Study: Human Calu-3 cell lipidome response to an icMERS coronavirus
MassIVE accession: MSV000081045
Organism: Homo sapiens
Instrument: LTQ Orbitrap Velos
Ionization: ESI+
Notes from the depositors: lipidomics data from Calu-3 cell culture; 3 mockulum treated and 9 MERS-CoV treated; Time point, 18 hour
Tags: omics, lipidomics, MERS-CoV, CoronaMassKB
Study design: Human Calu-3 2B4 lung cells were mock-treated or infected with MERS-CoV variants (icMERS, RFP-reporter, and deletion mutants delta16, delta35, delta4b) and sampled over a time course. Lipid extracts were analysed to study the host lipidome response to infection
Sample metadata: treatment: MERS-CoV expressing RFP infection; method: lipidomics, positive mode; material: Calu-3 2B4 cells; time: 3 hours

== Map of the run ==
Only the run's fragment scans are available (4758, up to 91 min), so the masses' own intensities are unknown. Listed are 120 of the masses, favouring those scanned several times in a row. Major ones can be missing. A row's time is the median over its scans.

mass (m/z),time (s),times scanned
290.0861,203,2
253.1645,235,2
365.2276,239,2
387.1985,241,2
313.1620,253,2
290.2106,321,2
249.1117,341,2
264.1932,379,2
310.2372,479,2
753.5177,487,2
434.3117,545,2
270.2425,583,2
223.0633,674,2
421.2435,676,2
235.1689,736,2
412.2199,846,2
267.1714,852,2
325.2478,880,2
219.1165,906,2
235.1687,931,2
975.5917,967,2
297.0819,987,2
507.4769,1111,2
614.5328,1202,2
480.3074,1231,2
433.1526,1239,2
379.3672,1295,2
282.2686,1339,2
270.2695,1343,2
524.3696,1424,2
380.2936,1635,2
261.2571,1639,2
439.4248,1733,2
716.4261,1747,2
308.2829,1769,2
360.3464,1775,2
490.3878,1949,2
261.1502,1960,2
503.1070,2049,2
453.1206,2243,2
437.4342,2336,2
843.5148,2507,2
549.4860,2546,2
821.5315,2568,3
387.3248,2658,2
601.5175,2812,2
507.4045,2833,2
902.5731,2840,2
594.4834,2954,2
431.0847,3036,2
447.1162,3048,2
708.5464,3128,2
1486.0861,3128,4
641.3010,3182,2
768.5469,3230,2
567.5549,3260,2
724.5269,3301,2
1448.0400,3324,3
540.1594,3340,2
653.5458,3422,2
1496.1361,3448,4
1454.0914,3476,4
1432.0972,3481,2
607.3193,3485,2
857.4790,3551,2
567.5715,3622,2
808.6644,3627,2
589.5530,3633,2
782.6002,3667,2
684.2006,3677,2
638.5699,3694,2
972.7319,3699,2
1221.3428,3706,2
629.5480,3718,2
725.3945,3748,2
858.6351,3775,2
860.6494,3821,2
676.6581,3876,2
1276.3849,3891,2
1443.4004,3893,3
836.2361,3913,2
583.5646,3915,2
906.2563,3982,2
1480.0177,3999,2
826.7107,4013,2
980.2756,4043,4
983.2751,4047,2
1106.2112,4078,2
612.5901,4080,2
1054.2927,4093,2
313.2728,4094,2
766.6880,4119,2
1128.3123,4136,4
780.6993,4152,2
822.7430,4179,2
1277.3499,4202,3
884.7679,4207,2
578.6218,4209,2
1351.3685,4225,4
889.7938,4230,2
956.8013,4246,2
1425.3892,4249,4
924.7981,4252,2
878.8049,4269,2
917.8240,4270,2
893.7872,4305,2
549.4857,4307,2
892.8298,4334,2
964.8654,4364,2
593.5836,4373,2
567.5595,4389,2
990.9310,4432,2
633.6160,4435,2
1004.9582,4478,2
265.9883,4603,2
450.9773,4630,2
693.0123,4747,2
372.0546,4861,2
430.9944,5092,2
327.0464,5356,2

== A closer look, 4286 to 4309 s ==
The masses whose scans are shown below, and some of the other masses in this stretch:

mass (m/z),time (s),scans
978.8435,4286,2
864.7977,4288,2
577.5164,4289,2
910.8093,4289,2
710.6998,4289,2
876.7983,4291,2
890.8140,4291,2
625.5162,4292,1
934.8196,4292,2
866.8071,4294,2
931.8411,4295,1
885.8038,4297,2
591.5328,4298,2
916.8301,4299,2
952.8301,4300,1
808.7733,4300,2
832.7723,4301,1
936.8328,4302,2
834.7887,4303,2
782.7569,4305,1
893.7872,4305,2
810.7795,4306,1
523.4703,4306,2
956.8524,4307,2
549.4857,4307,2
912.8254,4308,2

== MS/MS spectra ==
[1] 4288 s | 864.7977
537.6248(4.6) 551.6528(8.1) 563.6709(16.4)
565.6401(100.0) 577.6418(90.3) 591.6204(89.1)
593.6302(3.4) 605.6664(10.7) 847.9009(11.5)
Best ion formula, uncertain: C54H106NO6+. This scan alone may not settle the call.

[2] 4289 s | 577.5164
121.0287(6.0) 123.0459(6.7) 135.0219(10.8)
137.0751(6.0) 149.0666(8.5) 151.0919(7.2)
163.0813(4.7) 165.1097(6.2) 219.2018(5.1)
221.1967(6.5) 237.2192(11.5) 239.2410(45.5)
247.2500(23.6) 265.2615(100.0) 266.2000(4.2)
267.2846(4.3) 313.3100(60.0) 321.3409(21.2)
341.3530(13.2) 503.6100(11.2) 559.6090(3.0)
The ion is C37H69O4+. This scan alone may not settle the call.

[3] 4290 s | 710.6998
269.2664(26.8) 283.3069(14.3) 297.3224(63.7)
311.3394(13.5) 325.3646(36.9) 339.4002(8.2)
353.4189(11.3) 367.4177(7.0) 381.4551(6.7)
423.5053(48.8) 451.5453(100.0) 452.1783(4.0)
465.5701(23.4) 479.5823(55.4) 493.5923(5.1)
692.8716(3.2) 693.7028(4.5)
Best ion formula, uncertain: C45H92NO4+. This scan alone may not settle the call. Some main peaks are unassigned, so the spectrum may be mixed.

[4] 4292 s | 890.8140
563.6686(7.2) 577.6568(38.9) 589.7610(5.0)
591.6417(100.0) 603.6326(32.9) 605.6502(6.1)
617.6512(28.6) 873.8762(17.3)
Best ion formula, uncertain: C56H108NO6+. This scan alone may not settle the call.

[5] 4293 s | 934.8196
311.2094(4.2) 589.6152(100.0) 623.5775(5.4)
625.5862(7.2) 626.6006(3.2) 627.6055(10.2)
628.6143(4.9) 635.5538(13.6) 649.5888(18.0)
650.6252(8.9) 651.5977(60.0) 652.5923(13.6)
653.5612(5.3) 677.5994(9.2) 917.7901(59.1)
Best ion formula, uncertain: C61H108NO5+. This scan alone may not settle the call. Estimated probability 0.70.
Fragment ions: m/z 623.5775 C43H75O2+ | m/z 627.6055 C43H79O2+ | m/z 650.6252 C45H80NO+ | m/z 651.5977 C44H77NO2+•

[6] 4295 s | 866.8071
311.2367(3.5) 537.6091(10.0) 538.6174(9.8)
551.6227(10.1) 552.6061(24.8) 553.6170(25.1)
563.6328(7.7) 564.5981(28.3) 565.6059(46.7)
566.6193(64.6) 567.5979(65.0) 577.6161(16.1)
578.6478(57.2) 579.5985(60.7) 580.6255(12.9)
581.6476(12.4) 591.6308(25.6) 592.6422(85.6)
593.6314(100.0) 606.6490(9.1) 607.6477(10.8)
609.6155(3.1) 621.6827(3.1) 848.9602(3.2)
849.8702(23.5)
Best ion formula, uncertain: C54H106NO6+. The selected precursor is its M+2 isotope peak.

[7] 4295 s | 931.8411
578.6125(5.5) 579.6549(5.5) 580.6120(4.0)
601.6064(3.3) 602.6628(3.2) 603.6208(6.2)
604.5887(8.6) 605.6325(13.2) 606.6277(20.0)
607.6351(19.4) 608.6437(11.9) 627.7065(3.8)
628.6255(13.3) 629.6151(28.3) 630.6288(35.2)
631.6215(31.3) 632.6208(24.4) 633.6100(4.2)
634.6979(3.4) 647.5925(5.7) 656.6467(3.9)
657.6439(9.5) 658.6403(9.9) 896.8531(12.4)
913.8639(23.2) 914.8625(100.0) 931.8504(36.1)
Best ion formula, uncertain: C58H111N2O6+. This ion alone may not settle the call.

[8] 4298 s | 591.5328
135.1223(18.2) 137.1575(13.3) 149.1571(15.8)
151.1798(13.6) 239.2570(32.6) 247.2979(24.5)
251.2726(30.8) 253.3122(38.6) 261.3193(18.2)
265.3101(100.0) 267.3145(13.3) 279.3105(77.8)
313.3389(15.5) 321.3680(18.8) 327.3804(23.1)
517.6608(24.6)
The ion is C38H71O4+. This scan alone may not settle the call.

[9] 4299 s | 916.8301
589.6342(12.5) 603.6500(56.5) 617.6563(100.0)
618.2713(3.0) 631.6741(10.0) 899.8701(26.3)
Best ion formula, uncertain: C58H110NO6+.

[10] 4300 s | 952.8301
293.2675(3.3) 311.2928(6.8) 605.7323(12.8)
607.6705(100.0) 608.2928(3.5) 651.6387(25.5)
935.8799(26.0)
The ion is C61H110NO6+. This scan alone may not settle the call.

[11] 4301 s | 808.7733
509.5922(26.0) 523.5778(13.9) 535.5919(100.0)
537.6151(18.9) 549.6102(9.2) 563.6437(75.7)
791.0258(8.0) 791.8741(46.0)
Best ion formula, uncertain: C51H102NO5+. This scan alone may not settle the call.

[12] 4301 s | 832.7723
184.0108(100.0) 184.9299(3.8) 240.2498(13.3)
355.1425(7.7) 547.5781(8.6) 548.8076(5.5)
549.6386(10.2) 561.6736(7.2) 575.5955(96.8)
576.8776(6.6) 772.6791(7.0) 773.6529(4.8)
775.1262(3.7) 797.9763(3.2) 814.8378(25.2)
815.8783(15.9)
Best ion formula, uncertain: C53H102NO5+. This scan alone may not settle the call.

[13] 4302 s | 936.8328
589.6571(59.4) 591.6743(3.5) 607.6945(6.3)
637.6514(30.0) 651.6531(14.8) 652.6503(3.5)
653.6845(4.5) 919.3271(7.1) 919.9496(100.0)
Best ion formula, uncertain: C61H110NO5+. This scan alone may not settle the call.

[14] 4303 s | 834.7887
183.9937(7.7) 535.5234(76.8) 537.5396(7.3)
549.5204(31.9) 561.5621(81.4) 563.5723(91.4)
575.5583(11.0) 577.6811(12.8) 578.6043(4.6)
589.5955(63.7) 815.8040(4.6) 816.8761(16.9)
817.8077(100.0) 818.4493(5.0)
Best ion formula, uncertain: C53H104NO5+. This scan alone may not settle the call.

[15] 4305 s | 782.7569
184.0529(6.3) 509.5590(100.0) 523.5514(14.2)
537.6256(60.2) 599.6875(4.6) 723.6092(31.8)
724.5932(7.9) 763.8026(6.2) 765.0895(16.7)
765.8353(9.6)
Best ion formula, uncertain: C49H100NO5+. This scan alone may not settle the call. Some main peaks are unassigned, so the spectrum may be mixed.

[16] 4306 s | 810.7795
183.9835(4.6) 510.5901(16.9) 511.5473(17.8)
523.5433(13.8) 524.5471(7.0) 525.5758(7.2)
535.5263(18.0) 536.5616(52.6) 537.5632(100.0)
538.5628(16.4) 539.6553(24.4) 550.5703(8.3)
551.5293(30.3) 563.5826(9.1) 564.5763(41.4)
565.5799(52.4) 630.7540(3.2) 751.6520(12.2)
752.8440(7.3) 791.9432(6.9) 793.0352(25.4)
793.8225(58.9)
Best ion formula, uncertain: C51H102NO5+. The selected precursor is its M+2 isotope peak.

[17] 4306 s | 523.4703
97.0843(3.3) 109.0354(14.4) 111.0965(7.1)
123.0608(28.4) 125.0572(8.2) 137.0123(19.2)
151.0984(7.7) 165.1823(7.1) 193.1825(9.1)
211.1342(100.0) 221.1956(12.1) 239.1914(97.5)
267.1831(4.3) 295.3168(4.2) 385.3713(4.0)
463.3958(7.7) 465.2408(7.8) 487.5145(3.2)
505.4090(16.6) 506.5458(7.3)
The ion is C33H63O4+. This scan alone may not settle the call.

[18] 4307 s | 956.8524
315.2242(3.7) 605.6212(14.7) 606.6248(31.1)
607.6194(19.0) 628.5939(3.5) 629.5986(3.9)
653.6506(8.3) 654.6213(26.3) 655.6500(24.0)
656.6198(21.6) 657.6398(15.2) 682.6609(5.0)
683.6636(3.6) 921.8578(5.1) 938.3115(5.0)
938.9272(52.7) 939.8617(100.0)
Best ion formula, uncertain: C61H112NO6+. The selected precursor is its M+2 isotope peak.

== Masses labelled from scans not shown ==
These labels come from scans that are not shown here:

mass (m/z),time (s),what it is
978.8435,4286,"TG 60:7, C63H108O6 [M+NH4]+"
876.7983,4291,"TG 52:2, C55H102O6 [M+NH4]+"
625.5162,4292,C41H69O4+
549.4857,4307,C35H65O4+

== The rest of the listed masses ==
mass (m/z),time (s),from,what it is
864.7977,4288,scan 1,tentatively C54H106NO6+
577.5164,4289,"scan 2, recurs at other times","probably C37H69O4+ (perhaps background, or a peak's tail)"
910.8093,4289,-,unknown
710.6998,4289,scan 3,tentatively C45H92NO4+ (the spectrum may be mixed)
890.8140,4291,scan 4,tentatively C56H108NO6+
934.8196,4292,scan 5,tentatively C61H108NO5+
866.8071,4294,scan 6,perhaps an isotope peak of C54H106NO6+
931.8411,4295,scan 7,tentatively C58H111N2O6+
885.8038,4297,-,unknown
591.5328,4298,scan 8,probably C38H71O4+
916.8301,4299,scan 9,tentatively C58H110NO6+
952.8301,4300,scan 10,probably C61H110NO6+
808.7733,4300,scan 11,tentatively C51H102NO5+
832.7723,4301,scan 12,tentatively C53H102NO5+
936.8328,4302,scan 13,tentatively C61H110NO5+
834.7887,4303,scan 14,tentatively C53H104NO5+
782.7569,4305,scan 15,tentatively C49H100NO5+ (the spectrum may be mixed)
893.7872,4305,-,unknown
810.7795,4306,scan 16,perhaps an isotope peak of C51H102NO5+
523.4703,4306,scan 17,probably C33H63O4+
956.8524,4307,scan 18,perhaps an isotope peak of C61H112NO6+
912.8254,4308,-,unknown